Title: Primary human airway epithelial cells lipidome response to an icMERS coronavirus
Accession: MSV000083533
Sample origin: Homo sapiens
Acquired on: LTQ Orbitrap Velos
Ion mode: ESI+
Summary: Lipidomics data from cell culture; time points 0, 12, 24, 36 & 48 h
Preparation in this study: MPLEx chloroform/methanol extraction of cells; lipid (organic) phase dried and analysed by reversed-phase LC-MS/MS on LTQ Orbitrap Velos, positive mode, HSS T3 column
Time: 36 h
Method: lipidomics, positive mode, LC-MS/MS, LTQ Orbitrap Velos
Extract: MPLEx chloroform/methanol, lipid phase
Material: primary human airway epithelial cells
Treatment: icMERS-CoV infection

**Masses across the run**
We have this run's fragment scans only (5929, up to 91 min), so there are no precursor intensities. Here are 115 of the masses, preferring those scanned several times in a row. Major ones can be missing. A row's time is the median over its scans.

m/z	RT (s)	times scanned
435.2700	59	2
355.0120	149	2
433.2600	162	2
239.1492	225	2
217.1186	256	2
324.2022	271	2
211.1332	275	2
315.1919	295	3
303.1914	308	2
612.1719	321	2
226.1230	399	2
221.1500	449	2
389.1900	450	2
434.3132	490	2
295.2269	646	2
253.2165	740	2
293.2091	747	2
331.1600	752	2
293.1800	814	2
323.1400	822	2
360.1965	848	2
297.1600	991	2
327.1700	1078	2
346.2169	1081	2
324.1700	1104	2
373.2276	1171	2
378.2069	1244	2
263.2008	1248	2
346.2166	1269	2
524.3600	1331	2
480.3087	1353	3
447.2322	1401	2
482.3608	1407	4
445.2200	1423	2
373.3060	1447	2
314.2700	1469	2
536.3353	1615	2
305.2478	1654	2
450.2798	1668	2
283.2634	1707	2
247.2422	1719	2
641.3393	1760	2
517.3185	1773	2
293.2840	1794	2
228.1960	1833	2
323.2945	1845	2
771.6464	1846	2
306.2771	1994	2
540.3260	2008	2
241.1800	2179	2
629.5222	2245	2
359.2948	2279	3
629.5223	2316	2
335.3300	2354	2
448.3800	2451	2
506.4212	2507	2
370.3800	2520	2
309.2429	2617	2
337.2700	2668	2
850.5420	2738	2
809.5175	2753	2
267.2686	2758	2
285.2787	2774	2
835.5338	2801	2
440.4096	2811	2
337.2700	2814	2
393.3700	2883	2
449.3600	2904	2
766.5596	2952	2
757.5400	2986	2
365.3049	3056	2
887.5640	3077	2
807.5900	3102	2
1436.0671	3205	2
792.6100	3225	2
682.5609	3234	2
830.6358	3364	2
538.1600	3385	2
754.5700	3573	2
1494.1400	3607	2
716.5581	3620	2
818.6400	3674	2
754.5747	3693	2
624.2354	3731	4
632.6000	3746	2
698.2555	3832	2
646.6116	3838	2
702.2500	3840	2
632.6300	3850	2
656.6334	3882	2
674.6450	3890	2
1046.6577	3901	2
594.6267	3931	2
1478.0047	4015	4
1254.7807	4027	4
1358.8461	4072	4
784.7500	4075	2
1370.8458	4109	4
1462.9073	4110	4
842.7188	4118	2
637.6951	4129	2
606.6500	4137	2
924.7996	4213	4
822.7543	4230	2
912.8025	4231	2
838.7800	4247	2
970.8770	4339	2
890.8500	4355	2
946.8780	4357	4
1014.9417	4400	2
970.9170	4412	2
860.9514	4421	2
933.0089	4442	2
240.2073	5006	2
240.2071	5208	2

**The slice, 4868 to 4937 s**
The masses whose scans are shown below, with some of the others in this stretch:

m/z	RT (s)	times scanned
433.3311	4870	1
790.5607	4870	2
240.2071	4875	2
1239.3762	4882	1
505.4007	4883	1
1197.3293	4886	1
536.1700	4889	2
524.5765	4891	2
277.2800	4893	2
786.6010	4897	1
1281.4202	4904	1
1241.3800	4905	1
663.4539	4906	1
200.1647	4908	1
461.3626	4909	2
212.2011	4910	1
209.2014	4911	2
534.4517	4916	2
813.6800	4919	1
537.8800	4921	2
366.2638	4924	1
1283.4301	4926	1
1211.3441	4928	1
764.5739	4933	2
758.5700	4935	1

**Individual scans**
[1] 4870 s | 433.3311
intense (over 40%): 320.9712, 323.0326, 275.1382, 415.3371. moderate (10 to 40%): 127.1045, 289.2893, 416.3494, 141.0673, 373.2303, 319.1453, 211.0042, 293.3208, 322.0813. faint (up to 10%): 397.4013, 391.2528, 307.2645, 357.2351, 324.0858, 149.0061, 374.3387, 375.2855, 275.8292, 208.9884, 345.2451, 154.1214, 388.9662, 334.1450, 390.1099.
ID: Best ion formula, uncertain: C27H45O4+. Some main peaks are unassigned, so the spectrum may be mixed.

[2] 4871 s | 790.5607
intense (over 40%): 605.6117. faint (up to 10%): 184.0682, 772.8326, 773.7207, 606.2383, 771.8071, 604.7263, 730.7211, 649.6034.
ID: C42H81NO10P+; most likely C42H80NO10P as [M+H]+. No structure assigned. This scan alone may not settle the call. Confidence 0.87.

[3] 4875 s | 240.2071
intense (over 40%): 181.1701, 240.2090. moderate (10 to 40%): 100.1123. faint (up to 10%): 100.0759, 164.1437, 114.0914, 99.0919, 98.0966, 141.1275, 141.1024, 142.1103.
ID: Level 4: C13H25N3O | [M+H]+.
Assigned peaks:
  100.0759 = C5H10NO+ (C8H16N2 lost)
  100.1123 = C6H14N+ (C7H12N2O lost)
  164.1437 = C11H18N+ (C2H8N2O lost)
  181.1701 = C11H21N2+ (C2H5NO lost)
  240.2090 = C13H26N3O+ precursor

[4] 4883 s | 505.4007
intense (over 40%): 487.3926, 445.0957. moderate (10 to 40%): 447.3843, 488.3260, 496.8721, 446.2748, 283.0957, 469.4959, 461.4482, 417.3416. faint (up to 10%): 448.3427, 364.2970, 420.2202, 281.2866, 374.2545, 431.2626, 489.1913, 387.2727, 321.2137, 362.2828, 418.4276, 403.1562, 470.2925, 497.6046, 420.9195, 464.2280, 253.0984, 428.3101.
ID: Best ion formula, uncertain: C30H53N2O4+.

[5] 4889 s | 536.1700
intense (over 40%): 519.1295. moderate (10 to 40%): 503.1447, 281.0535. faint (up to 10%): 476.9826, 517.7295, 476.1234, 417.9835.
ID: Likely siloxane background ion. This scan alone may not settle the call. Confidence 0.93.

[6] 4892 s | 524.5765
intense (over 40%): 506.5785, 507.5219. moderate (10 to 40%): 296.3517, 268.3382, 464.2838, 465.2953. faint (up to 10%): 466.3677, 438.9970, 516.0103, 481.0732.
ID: The ion is C35H74NO+. This scan alone may not settle the call.

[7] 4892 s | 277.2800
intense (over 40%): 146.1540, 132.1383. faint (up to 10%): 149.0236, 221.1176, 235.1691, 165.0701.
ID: Formula: undetermined. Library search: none.

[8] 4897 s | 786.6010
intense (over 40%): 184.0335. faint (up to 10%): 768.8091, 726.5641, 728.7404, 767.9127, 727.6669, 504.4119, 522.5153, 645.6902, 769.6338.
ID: Best ion formula, uncertain: C44H85NO8P+.

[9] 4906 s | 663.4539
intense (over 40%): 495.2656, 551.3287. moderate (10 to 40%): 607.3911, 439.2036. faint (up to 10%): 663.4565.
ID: [M+H]+ of C42H63O4P, probably Tris(2,4-di-tert-butylphenyl)phosphate, CC(C)(C)c1ccc(OP(=O)(Oc2ccc(C(C)(C)C)cc2C(C)(C)C)Oc2ccc(C(C)(C)C)cc2C(C)(C)C)c(C(C)(C)C)c1. Confidence 0.80. Likely class: Organic phosphoric acids and derivatives.
Candidates for C42H63O4P [M+H]+, with the chance of each:
  80% Tris(2,4-di-tert-butylphenyl)phosphate, CC(C)(C)c1ccc(OP(=O)(Oc2ccc(C(C)(C)C)cc2C(C)(C)C)Oc2ccc(C(C)(C)C)cc2C(C)(C)C)c(C(C)(C)C)c1
  4% tris(3,5-ditert-butylphenyl) phosphate, CC(C)(C)c1cc(OP(=O)(Oc2cc(C(C)(C)C)cc(C(C)(C)C)c2)Oc2cc(C(C)(C)C)cc(C(C)(C)C)c2)cc(C(C)(C)C)c1
  16% something else
Assigned peaks:
  439.2036 = C26H32O4P+
  495.2656 = C30H40O4P+ (C12H24 lost)
  551.3287 = C34H48O4P+ (C8H16 lost)
  607.3911 = C38H56O4P+ (C4H8 lost)
  663.4565 = C42H64O4P+ precursor

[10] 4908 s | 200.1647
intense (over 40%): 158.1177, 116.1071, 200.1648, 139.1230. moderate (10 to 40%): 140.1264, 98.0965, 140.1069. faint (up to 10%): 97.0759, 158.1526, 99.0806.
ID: C11H22NO2+; most likely C11H21NO2 as [M+H]+. No structure assigned. Confidence 0.74.
Assigned peaks:
  98.0965 = C6H12N+ (C5H10O2 lost)
  116.1071 = C6H14NO+ (C5H8O lost)
  140.1069 = C8H14NO+ (C3H8O lost)
  158.1177 = C8H16NO2+ (C3H6 lost)
  200.1648 = C11H22NO2+ precursor

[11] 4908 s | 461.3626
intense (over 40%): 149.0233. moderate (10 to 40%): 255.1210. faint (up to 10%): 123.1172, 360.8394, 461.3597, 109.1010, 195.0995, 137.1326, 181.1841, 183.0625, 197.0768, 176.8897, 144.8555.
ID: C29H49O4+; most likely C29H48O4 as [M+H]+. No structure assigned. This scan alone may not settle the call. Confidence 0.72.
Assigned peaks:
  109.1010 = C8H13+
  123.1172 = C9H15+
  137.1326 = C10H17+
  149.0233 = C8H5O3+
  461.3597 = C29H49O4+ precursor

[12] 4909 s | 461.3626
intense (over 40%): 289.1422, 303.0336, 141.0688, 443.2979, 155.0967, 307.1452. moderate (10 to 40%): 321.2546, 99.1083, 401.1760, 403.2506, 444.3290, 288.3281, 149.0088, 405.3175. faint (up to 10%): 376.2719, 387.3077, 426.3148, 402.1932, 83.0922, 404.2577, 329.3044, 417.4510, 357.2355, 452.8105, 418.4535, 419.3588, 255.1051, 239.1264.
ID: Best ion formula, uncertain: C29H49O4+. This scan alone may not settle the call. Some main peaks are unassigned, so the spectrum may be mixed.

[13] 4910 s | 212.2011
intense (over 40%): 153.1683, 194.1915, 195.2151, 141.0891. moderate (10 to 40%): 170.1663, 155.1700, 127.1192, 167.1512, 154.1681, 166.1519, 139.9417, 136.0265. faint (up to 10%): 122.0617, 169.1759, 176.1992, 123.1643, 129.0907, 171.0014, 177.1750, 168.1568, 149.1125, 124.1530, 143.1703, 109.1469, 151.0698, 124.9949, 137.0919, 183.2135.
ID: Best ion formula, uncertain: C13H26NO+. Some main peaks are unassigned, so the spectrum may be mixed.

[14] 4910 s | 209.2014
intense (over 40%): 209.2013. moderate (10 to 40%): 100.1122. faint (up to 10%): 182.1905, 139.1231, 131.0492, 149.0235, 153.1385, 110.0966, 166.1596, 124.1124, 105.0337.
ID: C13H25N2+; most likely C13H24N2 as [M+H]+. No structure assigned. Confidence 0.80.
Assigned peaks:
  100.1122 = C6H14N+ (C7H11N lost)
  110.0966 = C7H12N+ (C6H13N lost)
  124.1124 = C8H14N+ (C5H11N lost)
  139.1231 = C8H15N2+ (C5H10 lost)
  153.1385 = C9H17N2+ (C4H8 lost)
  166.1596 = C11H20N+ (C2H5N lost)
  182.1905 = C12H24N+ (HCN lost)
  209.2013 = C13H25N2+ precursor

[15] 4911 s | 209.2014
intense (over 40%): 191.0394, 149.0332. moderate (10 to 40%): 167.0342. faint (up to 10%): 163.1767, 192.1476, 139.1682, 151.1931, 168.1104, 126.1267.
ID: The ion is C13H25N2+. This scan alone may not settle the call. Some main peaks are unassigned, so the spectrum may be mixed.

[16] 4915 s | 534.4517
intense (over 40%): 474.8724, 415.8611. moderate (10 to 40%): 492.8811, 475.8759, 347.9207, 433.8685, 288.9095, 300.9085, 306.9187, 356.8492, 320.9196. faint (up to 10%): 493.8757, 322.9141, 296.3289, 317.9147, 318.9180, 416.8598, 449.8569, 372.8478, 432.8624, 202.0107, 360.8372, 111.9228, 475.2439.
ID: Best ion formula, uncertain: C33H60NO4+. This scan alone may not settle the call.

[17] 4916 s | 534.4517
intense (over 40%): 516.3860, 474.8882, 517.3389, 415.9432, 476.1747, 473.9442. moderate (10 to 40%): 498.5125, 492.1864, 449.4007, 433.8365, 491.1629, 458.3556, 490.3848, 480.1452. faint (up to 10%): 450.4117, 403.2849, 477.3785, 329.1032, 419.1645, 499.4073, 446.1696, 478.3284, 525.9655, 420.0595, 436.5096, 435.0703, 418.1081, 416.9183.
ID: Best ion formula, uncertain: C33H60NO4+.

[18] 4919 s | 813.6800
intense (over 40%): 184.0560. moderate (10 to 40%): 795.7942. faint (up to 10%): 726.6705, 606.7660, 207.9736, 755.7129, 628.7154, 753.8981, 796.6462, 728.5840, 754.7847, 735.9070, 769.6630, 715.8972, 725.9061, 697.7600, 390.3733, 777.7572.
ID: Best ion formula, uncertain: C47H94N2O6P+. This scan alone may not settle the call. Some main peaks are unassigned, so the spectrum may be mixed.

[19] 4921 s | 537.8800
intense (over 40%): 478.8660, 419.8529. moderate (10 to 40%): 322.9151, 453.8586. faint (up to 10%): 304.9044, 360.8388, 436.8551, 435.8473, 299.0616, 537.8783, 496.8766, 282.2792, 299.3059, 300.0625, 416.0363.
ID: Likely inorganic or metal-containing ion. Confidence 0.80.

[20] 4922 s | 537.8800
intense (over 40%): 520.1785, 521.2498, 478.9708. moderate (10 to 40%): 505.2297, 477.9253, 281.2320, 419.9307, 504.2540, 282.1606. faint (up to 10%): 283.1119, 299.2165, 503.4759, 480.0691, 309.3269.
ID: Likely inorganic or metal-containing ion. This scan alone may not settle the call. Confidence 0.78.

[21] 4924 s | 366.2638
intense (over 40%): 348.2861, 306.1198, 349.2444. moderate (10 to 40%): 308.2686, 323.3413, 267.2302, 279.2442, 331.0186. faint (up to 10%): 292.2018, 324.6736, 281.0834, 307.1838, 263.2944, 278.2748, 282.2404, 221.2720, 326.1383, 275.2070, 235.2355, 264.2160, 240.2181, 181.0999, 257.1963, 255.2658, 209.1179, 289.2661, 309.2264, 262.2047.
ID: Best ion formula, uncertain: C21H36NO4+. This scan alone may not settle the call. Some main peaks are unassigned, so the spectrum may be mixed.

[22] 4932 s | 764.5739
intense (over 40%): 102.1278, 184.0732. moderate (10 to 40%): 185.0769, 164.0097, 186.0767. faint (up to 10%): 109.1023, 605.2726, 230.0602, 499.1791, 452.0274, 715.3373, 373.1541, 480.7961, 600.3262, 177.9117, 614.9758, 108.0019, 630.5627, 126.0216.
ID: Small ions: 109.1023 C8H13+, 102.1278 C6H16N+. Formula: undetermined. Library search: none.

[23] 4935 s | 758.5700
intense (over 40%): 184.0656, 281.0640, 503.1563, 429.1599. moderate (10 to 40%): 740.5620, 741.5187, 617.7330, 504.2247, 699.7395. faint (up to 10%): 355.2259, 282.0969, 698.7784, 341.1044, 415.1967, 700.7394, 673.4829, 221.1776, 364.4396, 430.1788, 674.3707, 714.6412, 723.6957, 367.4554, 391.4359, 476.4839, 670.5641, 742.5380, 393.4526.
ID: Best ion formula, uncertain: C42H81NO8P+.

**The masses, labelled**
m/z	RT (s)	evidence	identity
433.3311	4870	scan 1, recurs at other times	tentatively C27H45O4+ (the spectrum may be mixed) (perhaps background, or a peak's tail)
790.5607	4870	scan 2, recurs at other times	probably C42H80NO10P [M+H]+ (perhaps background, or a peak's tail)
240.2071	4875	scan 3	probably C13H25N3O [M+H]+
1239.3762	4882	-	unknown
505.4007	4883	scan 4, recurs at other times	tentatively C30H53N2O4+ (perhaps background, or a peak's tail)
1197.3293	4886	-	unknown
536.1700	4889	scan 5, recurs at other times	probably a siloxane background ion (perhaps background, or a peak's tail)
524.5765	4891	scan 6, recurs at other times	probably C35H74NO+ (perhaps background, or a peak's tail)
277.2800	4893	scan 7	unknown
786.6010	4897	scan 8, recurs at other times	tentatively C44H85NO8P+ (perhaps background, or a peak's tail)
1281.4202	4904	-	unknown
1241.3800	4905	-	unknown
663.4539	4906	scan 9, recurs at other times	likely Tris(2,4-di-tert-butylphenyl)phosphate, C42H63O4P [M+H]+, usually a lab contaminant (perhaps background, or a peak's tail)
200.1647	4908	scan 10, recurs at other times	probably C11H21NO2 [M+H]+ (perhaps background, or a peak's tail)
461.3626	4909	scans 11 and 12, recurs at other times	probably C29H48O4 [M+H]+ (perhaps background, or a peak's tail)
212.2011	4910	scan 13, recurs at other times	tentatively C13H26NO+ (the spectrum may be mixed) (perhaps background, or a peak's tail)
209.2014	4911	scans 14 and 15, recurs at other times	probably C13H24N2 [M+H]+ (perhaps background, or a peak's tail)
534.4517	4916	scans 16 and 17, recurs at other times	tentatively C33H60NO4+ (perhaps background, or a peak's tail)
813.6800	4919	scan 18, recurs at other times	tentatively C47H94N2O6P+ (the spectrum may be mixed) (perhaps background, or a peak's tail)
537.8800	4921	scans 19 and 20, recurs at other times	probably an inorganic or metal-containing ion (perhaps background, or a peak's tail)
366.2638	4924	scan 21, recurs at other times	tentatively C21H36NO4+ (the spectrum may be mixed) (perhaps background, or a peak's tail)
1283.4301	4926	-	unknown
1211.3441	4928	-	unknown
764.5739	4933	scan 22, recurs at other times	unknown (perhaps background, or a peak's tail)
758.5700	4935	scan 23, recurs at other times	tentatively C42H81NO8P+ (perhaps background, or a peak's tail)